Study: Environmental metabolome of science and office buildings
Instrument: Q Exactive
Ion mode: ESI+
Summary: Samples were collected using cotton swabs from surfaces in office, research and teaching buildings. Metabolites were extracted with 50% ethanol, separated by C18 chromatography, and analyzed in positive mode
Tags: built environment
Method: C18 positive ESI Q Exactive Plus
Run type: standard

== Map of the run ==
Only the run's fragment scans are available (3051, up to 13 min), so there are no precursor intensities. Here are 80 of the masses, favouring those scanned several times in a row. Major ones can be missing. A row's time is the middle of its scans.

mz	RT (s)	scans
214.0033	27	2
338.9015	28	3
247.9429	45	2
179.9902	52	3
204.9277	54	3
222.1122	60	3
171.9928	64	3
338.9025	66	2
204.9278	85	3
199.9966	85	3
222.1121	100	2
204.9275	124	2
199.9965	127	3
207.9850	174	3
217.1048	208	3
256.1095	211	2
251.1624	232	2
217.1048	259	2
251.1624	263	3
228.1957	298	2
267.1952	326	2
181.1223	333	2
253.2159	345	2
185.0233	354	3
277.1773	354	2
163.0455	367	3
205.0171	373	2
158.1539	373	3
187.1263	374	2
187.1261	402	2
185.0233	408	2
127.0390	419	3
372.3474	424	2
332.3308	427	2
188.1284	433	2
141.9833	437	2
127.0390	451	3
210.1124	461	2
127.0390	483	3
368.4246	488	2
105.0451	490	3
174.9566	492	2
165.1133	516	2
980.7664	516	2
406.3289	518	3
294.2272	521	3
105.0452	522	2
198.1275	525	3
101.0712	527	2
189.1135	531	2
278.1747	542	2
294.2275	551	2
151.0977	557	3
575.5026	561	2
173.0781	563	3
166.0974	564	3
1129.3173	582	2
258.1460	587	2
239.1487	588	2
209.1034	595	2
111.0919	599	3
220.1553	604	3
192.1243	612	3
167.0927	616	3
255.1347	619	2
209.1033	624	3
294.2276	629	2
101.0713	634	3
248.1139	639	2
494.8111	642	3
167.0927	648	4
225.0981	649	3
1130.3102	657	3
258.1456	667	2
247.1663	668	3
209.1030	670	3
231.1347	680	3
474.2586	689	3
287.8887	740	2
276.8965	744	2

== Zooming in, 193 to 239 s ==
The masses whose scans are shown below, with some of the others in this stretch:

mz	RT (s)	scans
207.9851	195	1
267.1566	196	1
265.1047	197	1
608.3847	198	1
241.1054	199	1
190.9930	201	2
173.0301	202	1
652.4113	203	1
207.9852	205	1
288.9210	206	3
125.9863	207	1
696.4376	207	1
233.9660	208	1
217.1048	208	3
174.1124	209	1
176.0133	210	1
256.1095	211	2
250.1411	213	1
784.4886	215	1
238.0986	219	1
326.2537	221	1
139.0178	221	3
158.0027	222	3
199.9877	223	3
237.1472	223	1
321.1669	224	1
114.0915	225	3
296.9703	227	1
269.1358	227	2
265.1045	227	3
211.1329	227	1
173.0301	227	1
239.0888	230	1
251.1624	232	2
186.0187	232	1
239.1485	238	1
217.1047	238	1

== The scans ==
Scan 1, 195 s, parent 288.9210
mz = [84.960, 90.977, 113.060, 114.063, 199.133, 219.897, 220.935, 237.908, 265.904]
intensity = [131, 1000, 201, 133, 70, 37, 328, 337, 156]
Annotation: Reads as inorganic or metal-containing ion. Confidence 0.80.

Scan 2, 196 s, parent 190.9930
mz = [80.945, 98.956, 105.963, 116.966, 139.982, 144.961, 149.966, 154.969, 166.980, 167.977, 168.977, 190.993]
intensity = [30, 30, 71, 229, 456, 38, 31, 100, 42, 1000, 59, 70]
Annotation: Reads as inorganic or metal-containing ion. Confidence 0.80.

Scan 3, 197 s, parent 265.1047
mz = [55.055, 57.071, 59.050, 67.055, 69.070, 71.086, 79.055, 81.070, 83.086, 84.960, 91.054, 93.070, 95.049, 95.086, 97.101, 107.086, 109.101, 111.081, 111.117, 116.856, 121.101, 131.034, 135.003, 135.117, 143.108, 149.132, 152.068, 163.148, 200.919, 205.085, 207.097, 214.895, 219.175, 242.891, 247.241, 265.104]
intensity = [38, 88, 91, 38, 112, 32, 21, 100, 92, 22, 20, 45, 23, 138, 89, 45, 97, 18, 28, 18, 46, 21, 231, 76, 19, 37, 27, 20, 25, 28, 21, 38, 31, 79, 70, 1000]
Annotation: Best ion formula, uncertain: C12H18NaO5+. Another ion of the same compound would help confirm this. Confidence 0.85.
Fragment ions:
  265.104 C12H18NaO5+ (precursor)
  205.085 C10H14NaO3+
  135.117 C10H15+
  131.034 C5H7O4+
  121.101 C9H13+
  111.117 C8H15+
  111.081 C7H11O+
  109.101 C8H13+
  107.086 C8H11+
  97.101 C7H13+
  95.086 C7H11+
  95.049 C6H7O+
  93.070 C7H9+
  91.054 C7H7+
  83.086 C6H11+
  81.070 C6H9+
  79.055 C6H7+
  71.086 C5H11+
  69.070 C5H9+
  67.055 C5H7+
  59.050 C3H7O+
  57.071 C4H9+
  55.055 C4H7+

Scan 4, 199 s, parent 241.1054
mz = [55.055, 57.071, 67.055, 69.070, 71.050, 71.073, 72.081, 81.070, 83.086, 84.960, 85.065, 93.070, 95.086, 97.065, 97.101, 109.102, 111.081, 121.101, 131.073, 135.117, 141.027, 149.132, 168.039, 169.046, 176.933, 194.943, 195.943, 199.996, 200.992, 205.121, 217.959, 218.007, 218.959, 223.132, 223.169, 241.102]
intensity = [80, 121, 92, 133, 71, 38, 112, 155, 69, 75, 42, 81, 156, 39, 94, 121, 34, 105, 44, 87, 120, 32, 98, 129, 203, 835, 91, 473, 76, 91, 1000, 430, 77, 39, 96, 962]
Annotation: Low-mass fragments fit 135.117 C10H15+, 121.101 C9H13+, 109.102 C8H13+, 97.101 C7H13+, 95.086 C7H11+, 93.070 C7H9+, 83.086 C6H11+, 81.070 C6H9+, 72.081 C4H10N+, 71.050 C4H7O+, 69.070 C5H9+, 67.055 C5H7+, 57.071 C4H9+, 55.055 C4H7+. No confident formula. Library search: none.

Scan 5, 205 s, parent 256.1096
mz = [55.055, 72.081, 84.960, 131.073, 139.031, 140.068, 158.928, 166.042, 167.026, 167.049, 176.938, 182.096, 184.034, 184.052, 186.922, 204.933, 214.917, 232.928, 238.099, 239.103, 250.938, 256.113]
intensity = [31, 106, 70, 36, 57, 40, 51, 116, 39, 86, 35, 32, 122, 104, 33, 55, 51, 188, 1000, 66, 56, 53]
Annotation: Tentatively Radafaxine, CC1NC(C)(C)COC1(O)c1cccc(Cl)c1 (C13H18ClNO2, [M+H]+). This scan alone may not settle the call. Confidence 0.51.
Fragment ions:
  256.113 C13H19ClNO2+ (precursor)
  238.099 C13H17ClNO+
  184.052 C9H11ClNO+
  166.042 C9H9ClN+
  139.031 C8H8Cl+
  72.081 C4H10N+
Chance of each structure for C13H18ClNO2 [M+H]+:
  Radafaxine, CC1NC(C)(C)COC1(O)c1cccc(Cl)c1, p=51%
  hydroxybupropion, CC(NC(C)(C)CO)C(=O)c1cccc(Cl)c1, p=26%
  2-(4-chlorophenyl)-3,5,5-trimethylmorpholin-2-ol, CC1NC(C)(C)COC1(O)c1ccc(Cl)cc1, p=8%
  other, p=15%

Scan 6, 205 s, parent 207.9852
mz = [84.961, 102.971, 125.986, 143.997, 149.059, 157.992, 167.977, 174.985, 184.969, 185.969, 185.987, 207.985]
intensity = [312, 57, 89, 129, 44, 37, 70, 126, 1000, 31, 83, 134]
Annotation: Reads as inorganic or metal-containing ion. Confidence 0.80.

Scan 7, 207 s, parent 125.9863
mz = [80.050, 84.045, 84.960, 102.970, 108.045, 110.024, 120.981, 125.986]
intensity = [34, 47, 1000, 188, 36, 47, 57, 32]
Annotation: Reads as calcium adduct ion (CaC3H4NO2+). Confidence 0.65.

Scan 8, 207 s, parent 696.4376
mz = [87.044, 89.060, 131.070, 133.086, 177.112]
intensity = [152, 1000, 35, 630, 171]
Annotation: Likely HO-PEG15-OH, OCCOCCOCCOCCOCCOCCOCCOCCOCCOCCOCCOCCOCCOCCOCCO (C30H62O16, [M+NH4]+). Confidence 0.89. Likely class: Organooxygen compounds.
Fragment ions:
  177.112 C8H17O4+ (*CCOCCOCCOCCO)
  133.086 C6H13O3+ (*CCOCCOCCO)
  89.060 C4H9O2+ (*CCOCCO)
  87.044 C4H7O2+
Chance of each structure for C30H62O16 [M+NH4]+:
  HO-PEG15-OH, OCCOCCOCCOCCOCCOCCOCCOCCOCCOCCOCCOCCOCCOCCOCCO, p=89%
  other, p=11%

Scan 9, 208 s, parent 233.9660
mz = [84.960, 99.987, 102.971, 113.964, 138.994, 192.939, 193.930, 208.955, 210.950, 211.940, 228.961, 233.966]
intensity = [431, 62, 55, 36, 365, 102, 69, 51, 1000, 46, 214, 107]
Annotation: Reads as inorganic or metal-containing ion. Confidence 0.80.

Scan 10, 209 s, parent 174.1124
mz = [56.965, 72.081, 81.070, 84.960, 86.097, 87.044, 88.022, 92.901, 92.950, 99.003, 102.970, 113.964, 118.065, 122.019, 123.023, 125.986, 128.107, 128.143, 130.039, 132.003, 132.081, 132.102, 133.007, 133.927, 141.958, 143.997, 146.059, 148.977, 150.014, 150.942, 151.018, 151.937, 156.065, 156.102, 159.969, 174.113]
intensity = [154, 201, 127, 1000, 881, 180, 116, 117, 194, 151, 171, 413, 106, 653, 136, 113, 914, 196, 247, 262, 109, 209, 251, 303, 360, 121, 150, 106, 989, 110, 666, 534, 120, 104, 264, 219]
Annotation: Likely formula C8H15NO3 ([M+H]+, ion C8H16NO3+). Some main peaks are unassigned, so the spectrum may be mixed.

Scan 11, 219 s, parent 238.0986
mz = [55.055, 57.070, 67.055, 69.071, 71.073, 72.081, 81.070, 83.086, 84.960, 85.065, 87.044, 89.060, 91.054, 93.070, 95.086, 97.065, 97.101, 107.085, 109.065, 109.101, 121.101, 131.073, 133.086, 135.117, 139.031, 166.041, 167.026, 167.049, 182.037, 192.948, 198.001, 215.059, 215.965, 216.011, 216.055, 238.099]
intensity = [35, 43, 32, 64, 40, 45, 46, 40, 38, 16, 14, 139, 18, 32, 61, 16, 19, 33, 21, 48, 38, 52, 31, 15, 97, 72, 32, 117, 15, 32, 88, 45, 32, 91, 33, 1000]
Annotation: Best ion formula, uncertain: C13H17ClNO+. Another ion of the same compound would help confirm this. Confidence 0.64.
Fragment ions:
  238.099 C13H17ClNO+ (precursor)
  182.037 C9H9ClNO+
  167.049 C9H10ClN+•
  167.026 C9H8ClO+
  166.041 C9H9ClN+
  139.031 C8H8Cl+
  135.117 C10H15+
  131.073 C9H9N+•
  121.101 C9H13+
  109.101 C8H13+
  109.065 C7H9O+
  107.085 C8H11+
  97.101 C7H13+
  97.065 C6H9O+
  95.086 C7H11+
  93.070 C7H9+
  91.054 C7H7+
  85.065 C5H9O+
  83.086 C6H11+
  81.070 C6H9+
  72.081 C4H10N+
  69.071 C5H9+
  67.055 C5H7+
  57.070 C4H9+
  55.055 C4H7+

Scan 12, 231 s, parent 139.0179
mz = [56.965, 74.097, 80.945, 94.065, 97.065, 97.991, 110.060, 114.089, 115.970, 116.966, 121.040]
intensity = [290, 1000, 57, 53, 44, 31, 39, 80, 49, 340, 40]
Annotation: No confident formula. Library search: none.

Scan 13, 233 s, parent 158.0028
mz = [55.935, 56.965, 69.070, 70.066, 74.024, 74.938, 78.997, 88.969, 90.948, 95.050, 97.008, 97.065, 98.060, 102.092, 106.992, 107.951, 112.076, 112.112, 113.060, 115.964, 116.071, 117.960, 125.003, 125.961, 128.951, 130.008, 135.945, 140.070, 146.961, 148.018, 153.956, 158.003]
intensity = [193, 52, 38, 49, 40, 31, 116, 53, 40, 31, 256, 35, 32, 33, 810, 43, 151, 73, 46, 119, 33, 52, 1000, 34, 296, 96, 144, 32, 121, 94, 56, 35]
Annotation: No confident formula. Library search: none.

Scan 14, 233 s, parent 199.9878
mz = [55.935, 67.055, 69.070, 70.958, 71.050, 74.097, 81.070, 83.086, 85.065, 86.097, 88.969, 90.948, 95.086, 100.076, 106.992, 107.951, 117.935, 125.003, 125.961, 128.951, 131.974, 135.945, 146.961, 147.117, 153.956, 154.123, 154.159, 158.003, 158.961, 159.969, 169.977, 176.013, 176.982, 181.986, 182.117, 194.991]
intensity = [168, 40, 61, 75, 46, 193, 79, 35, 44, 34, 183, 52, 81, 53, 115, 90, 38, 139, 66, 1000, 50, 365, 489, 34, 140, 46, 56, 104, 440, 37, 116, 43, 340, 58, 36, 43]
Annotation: Reads as inorganic or metal-containing ion. Confidence 0.80.

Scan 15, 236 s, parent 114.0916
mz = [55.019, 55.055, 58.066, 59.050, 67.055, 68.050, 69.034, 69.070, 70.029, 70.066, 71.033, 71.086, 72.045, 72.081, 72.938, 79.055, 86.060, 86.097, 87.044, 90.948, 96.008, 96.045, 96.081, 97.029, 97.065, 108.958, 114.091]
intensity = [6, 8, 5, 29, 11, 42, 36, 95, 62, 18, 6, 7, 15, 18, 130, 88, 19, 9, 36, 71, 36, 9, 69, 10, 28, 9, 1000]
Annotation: The ion is C6H12NO+. Confidence 1.00.
Fragment ions:
  114.091 C6H12NO+ (precursor)
  97.065 C6H9O+
  96.081 C6H10N+
  86.097 C5H12N+
  86.060 C4H8NO+
  79.055 C6H7+
  72.081 C4H10N+
  72.045 C3H6NO+
  71.086 C5H11+
  70.066 C4H8N+
  70.029 C3H4NO+
  69.070 C5H9+
  69.034 C4H5O+
  68.050 C4H6N+
  67.055 C5H7+
  59.050 C3H7O+
  55.055 C4H7+
  55.019 C3H3O+

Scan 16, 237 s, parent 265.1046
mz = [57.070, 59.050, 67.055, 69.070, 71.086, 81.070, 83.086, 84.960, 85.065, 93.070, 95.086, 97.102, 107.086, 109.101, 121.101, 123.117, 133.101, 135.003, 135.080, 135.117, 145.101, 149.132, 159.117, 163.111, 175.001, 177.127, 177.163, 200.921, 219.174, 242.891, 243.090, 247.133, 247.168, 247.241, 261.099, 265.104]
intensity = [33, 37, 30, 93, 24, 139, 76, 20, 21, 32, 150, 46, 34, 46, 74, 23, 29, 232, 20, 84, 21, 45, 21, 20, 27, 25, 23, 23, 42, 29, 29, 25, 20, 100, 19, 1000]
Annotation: Low-mass fragments fit 135.117 C10H15+, 133.101 C10H13+, 123.117 C9H15+, 121.101 C9H13+, 109.101 C8H13+, 107.086 C8H11+, 97.102 C7H13+, 95.086 C7H11+, 93.070 C7H9+, 85.065 C5H9O+, 83.086 C6H11+, 81.070 C6H9+, 71.086 C5H11+, 69.070 C5H9+, 67.055 C5H7+, 59.050 C3H7O+, 57.070 C4H9+. No confident formula. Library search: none.

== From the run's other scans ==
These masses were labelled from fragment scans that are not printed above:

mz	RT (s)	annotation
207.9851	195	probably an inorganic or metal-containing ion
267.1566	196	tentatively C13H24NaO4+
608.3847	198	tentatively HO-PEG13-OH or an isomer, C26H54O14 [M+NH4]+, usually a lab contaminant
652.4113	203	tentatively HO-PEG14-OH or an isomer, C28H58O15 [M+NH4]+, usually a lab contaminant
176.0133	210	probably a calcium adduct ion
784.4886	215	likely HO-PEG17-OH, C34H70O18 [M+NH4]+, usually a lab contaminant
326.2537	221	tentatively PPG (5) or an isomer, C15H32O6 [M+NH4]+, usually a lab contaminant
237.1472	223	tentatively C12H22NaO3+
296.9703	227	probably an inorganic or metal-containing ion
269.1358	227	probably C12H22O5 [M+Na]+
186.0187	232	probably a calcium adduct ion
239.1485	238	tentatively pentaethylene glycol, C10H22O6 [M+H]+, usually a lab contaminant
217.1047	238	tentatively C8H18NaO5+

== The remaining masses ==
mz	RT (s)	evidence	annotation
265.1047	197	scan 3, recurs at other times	tentatively C12H18NaO5+ (perhaps background, or a peak's tail)
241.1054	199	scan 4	unknown
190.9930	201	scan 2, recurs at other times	probably an inorganic or metal-containing ion (perhaps background, or a peak's tail)
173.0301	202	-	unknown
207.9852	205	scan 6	probably an inorganic or metal-containing ion
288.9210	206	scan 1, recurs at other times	probably an inorganic or metal-containing ion (perhaps background, or a peak's tail)
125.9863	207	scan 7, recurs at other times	probably a calcium adduct ion (perhaps background, or a peak's tail)
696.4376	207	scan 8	likely HO-PEG15-OH, C30H62O16 [M+NH4]+, usually a lab contaminant
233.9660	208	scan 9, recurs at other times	probably an inorganic or metal-containing ion (perhaps background, or a peak's tail)
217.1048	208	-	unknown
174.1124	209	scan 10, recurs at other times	probably C8H15NO3 [M+H]+ (the spectrum may be mixed) (perhaps background, or a peak's tail)
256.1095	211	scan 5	tentatively Radafaxine, C13H18ClNO2 [M+H]+
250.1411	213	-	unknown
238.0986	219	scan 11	tentatively C13H17ClNO+
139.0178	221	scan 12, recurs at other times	unknown (perhaps background, or a peak's tail)
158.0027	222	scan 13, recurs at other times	unknown (perhaps background, or a peak's tail)
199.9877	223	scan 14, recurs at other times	probably an inorganic or metal-containing ion (perhaps background, or a peak's tail)
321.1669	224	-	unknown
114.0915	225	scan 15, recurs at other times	C6H12NO+ (perhaps background, or a peak's tail)
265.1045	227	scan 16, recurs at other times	unknown (perhaps background, or a peak's tail)
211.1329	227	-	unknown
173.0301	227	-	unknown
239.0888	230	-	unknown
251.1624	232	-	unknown